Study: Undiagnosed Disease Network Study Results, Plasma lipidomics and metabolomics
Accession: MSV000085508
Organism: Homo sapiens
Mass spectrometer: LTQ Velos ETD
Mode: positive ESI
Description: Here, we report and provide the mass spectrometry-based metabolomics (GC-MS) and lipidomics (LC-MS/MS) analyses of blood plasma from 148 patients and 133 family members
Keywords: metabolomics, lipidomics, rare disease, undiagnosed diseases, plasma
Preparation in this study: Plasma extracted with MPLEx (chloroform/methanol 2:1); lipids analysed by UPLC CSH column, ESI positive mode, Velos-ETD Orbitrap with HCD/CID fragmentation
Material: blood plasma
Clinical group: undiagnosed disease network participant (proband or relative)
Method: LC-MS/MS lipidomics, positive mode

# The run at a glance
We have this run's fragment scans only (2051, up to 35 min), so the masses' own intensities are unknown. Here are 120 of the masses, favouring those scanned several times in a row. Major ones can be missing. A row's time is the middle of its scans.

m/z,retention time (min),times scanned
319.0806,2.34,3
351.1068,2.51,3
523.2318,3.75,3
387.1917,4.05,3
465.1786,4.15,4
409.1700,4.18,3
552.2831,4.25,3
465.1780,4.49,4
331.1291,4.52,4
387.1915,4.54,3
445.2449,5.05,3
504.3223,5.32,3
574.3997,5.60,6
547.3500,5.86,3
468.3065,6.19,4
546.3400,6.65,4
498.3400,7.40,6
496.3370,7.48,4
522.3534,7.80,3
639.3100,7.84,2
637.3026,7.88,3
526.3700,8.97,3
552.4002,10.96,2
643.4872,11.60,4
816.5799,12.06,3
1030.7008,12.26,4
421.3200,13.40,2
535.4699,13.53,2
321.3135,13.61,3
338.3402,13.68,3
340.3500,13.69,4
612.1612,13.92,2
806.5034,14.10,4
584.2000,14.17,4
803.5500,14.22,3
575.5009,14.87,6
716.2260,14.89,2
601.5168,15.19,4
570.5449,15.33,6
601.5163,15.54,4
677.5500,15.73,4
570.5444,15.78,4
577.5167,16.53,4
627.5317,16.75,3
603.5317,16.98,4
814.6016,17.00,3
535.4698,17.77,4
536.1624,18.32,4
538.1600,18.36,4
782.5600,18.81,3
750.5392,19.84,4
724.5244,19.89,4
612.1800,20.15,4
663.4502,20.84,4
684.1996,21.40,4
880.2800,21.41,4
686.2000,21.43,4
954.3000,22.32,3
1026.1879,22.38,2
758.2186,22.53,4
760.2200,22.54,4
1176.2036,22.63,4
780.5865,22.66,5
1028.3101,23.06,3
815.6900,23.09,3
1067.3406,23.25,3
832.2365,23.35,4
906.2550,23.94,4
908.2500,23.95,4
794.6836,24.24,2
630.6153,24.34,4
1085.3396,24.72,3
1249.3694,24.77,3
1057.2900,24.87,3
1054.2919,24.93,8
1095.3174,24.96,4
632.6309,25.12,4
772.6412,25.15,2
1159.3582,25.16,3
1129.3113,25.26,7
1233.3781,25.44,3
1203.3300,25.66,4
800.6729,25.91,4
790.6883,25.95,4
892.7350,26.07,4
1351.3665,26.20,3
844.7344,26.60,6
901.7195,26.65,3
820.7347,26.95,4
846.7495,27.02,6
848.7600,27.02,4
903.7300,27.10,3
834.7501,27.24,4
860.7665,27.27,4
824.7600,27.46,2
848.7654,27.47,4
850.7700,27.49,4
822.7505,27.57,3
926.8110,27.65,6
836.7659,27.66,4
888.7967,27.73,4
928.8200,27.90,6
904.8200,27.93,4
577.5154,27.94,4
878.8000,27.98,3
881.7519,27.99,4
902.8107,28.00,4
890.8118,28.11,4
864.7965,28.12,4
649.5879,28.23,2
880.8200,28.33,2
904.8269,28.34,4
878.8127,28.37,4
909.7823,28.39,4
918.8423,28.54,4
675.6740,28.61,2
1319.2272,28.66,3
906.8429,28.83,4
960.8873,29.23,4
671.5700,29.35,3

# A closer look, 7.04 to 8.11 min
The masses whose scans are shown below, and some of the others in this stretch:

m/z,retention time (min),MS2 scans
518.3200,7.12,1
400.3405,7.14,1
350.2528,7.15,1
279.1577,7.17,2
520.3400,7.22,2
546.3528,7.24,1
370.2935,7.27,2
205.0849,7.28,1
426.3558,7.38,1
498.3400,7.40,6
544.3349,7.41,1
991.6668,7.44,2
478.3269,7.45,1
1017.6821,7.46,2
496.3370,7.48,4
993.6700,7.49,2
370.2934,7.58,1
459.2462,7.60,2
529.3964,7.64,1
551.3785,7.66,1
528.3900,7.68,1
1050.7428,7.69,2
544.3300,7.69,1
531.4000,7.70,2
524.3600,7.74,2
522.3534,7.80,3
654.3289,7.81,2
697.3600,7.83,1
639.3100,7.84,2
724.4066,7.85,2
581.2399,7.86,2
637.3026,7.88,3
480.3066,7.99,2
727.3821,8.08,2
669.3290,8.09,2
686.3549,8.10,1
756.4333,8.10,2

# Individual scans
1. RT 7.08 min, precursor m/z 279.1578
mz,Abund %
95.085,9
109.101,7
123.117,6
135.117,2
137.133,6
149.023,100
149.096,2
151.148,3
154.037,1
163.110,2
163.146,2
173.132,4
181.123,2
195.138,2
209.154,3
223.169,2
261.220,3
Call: Assigned ions: 149.023 C8H5O3+, 109.101 C8H13+, 95.085 C7H11+. Tentatively Dibutyl phthalate, CCCCOC(=O)c1ccccc1C(=O)OCCCC or a related isomer (C16H22O4, [M+H]+). Class: Benzene and substituted derivatives.

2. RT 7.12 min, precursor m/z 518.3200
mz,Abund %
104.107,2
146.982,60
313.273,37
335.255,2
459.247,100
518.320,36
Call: Losses from the precursor: C3H9N to 459.247. Fragments: 459.247 C21H41NaO7P+, 313.273 C19H37O3+, 146.982 C2H5NaO4P+. Tentatively the lipid LPC 16:0 (C24H50NO7P, [M+Na]+).

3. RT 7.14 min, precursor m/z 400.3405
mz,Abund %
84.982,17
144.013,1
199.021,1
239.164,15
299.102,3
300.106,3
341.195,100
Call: The ion is C23H46NO4+. This scan alone may not settle the call. Much of the strong signal is not assigned to this ion.

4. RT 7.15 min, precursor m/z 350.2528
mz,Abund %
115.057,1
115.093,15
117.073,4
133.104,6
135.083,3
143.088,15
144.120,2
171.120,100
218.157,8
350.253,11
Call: Tentative formulas, best first: C18H40NOS2+, score 0.18.

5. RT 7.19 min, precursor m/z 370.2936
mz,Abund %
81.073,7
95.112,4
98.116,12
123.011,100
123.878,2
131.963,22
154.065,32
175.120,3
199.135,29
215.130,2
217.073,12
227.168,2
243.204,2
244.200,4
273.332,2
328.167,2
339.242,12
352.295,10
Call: Tentative composition C21H40NO4+.

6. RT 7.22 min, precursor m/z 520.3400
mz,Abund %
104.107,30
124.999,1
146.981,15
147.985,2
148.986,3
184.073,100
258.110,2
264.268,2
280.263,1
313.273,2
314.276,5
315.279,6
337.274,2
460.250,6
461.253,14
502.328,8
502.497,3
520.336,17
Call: Tentatively the lipid LPC 18:2 (C26H50NO7P, [M+H]+).

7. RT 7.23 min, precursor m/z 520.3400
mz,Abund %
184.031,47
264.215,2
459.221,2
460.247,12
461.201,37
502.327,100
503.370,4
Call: Tentative composition C33H46NO4+.
Structure candidates for C33H45NO4 [M+H]+, most likely first: Sespendole, CC(C)=CCc1c(C(O)C2OC2(C)C)ccc2[nH]c3c(c12)CC1CCC2(O)C(C)(C)C(=O)CCC2(C)C31C, p=42%; other, p=58%

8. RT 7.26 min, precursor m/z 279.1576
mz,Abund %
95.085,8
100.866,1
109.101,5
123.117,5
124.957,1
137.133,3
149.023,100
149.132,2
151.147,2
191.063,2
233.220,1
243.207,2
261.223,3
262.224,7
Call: Tentatively Dibutyl phthalate, CCCCOC(=O)c1ccccc1C(=O)OCCCC or a related isomer (C16H22O4, [M+H]+). Class: Benzene and substituted derivatives.

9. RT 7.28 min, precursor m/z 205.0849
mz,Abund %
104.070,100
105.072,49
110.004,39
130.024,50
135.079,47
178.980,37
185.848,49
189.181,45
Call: Tentative composition C12H13O3+. This scan alone may not settle the call.

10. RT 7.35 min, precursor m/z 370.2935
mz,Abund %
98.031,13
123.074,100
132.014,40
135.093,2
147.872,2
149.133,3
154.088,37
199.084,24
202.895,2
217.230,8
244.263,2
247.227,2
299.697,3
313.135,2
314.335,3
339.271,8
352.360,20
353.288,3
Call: Tentative composition C21H40NO4+. Much of the strong signal is not assigned to this ion.

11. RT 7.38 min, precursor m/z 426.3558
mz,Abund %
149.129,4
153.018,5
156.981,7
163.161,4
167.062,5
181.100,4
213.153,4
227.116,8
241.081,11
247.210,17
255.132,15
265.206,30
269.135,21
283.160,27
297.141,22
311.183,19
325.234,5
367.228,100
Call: Tentative composition C25H48NO4+. This scan alone may not settle the call. Much of the strong signal is not assigned to this ion.

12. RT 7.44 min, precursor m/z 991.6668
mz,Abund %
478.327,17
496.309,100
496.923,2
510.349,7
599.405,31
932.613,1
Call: The ion is C48H101N2O14P2+. This scan alone may not settle the call.

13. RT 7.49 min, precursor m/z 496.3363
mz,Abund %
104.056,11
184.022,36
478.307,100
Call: The ion is C24H51NO7P+. This scan alone may not settle the call.

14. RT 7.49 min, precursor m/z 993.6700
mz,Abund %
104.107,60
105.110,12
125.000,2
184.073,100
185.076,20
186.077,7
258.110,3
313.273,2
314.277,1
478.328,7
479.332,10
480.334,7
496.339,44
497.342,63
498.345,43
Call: Tentative composition C48H101N2O14P2+. What was isolated is the M+2 isotope of that ion.

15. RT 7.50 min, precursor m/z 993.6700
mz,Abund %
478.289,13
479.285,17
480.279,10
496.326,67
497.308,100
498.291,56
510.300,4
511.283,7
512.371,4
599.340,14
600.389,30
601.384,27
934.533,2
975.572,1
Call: Tentative composition C48H101N2O14P2+. What was isolated is the M+2 isotope of that ion.

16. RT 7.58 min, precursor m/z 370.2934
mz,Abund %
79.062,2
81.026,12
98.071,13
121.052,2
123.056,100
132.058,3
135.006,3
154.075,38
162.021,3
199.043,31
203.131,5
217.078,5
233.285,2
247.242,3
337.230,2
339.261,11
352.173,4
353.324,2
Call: Tentative composition C21H40NO4+. This scan alone may not settle the call.

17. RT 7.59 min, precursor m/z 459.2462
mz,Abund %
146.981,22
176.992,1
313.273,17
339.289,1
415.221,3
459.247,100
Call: Tentatively C=COP(=O)(O)OCC(O)COC(=O)CCCCCCCCCCCCCCC or a related isomer (C21H41O7P, [M+Na]+). Class: Glycerophospholipids.
Structure candidates for C21H41O7P [M+Na]+, most likely first: C=COP(=O)(O)OCC(O)COC(=O)CCCCCCCCCCCCCCC, p=25%; CCCCCCCCCCCCCCCC(=O)OCC(O)COP1(=O)OCCO1 (in silico), p=10%; other, p=65%

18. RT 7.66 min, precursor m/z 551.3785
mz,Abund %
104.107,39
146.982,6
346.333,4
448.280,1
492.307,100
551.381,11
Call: Losses from the precursor: C3H9N to 492.307. By mass alone: 104.107 C5H14NO+. Often a marker: 104.107 (choline); isomers are possible.

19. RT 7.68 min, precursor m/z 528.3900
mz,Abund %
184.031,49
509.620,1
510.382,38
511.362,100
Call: Losses from the precursor: H2O to 510.382. Tentative composition C29H54NO7+. This scan alone may not settle the call.

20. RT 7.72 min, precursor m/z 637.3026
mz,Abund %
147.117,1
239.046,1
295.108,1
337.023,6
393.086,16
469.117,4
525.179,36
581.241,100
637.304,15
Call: Losses from the precursor: C4H8 to 581.241. Tentative formulas, best first: C27H50NaO15+, score 0.29.

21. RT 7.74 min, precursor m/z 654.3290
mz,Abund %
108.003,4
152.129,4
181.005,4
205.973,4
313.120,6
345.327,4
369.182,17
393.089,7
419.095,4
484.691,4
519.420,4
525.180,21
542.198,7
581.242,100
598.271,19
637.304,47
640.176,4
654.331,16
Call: Losses from the precursor: NH3 to 637.304. Tentative composition C33H54NO8P2+.
Structure candidates for C33H50O8P2 [M+NH4]+, most likely first: CC(C)(C)c1ccc(OP2(=O)OCC3(CO2)COP(=O)(Oc2ccc(C(C)(C)C)cc2C(C)(C)C)OC3)c(C(C)(C)C)c1, p=33%; other, p=67%

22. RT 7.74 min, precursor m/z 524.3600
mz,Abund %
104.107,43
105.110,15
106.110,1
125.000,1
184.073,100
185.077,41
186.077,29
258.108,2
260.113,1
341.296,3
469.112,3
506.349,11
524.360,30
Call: Losses from the precursor: H2O to 506.349. Tentative composition C26H53NO7P+. What was isolated is the M+2 isotope of that ion.

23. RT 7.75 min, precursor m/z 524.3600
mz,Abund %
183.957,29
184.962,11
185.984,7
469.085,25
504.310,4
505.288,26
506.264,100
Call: Tentative composition C26H53NO7P+. What was isolated is the M+2 isotope of that ion.

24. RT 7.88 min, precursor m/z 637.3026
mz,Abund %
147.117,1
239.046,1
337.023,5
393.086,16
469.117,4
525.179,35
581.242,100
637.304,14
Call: Losses from the precursor: C4H8 to 581.242. Tentative composition C33H51O8P2+. This ion alone may not settle the call.

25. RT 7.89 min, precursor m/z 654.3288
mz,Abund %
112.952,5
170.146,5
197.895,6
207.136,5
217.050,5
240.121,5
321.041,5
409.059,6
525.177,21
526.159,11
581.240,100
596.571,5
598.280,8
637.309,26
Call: Tentative composition C33H54NO8P2+.
Structure candidates for C33H50O8P2 [M+NH4]+, most likely first: CC(C)(C)c1ccc(OP2(=O)OCC3(CO2)COP(=O)(Oc2ccc(C(C)(C)C)cc2C(C)(C)C)OC3)c(C(C)(C)C)c1, p=33%; other, p=67%

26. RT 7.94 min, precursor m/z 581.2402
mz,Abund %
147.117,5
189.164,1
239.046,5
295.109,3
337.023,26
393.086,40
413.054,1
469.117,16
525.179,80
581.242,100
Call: Losses from the precursor: C4H8 to 525.179. By mass alone: 147.117 C11H15+.

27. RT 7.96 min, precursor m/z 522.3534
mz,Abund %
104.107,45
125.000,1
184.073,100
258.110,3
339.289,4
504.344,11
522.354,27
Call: Fragments are those of a lysophosphatidylcholine. Mass fits LPC 18:1, C26H52NO7P, as [M+H]+.

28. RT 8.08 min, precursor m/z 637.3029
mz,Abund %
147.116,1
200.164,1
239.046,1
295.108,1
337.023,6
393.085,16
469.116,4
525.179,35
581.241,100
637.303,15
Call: Losses from the precursor: C4H8 to 581.241. Tentative composition C33H51O8P2+. This ion alone may not settle the call.

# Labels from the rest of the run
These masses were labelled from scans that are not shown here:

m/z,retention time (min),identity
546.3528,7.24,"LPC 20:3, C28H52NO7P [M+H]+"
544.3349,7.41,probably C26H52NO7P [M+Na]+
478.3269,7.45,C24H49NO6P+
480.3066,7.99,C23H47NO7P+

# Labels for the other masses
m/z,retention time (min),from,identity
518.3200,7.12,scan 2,"tentatively LPC 16:0, C24H50NO7P [M+Na]+"
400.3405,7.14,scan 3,probably C23H46NO4+ (the spectrum may be mixed)
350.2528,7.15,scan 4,not assigned
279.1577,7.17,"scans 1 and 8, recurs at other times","tentatively Dibutyl phthalate or an isomer, C16H22O4 [M+H]+, usually a lab contaminant (perhaps background, or a peak's tail)"
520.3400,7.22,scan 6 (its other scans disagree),"tentatively LPC 18:2, C26H50NO7P [M+H]+"
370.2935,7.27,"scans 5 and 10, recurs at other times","tentatively C21H40NO4+ (perhaps background, or a peak's tail)"
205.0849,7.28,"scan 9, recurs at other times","tentatively C12H13O3+ (perhaps background, or a peak's tail)"
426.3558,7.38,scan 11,tentatively C25H48NO4+ (the spectrum may be mixed)
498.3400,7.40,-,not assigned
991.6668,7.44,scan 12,probably C48H101N2O14P2+
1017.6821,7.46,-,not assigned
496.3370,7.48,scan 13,probably C24H51NO7P+
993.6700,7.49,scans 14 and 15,perhaps an isotope peak of C48H101N2O14P2+
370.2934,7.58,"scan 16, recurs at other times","tentatively C21H40NO4+ (perhaps background, or a peak's tail)"
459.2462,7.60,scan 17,"tentatively C=COP(=O)(O)OCC(O)COC(=O)CCCCCCCCCCCCCCC or an isomer, C21H41O7P [M+Na]+"
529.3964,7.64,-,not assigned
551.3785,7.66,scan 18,not assigned
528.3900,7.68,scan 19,tentatively C29H54NO7+
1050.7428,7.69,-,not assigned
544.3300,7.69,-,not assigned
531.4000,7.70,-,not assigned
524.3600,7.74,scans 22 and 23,perhaps an isotope peak of C26H53NO7P+
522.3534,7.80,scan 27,"LPC 18:1, C26H52NO7P [M+H]+"
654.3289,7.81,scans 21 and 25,tentatively C33H54NO8P2+
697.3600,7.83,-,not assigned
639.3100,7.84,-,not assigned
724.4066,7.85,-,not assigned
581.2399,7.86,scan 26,not assigned
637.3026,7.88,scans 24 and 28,tentatively C33H51O8P2+
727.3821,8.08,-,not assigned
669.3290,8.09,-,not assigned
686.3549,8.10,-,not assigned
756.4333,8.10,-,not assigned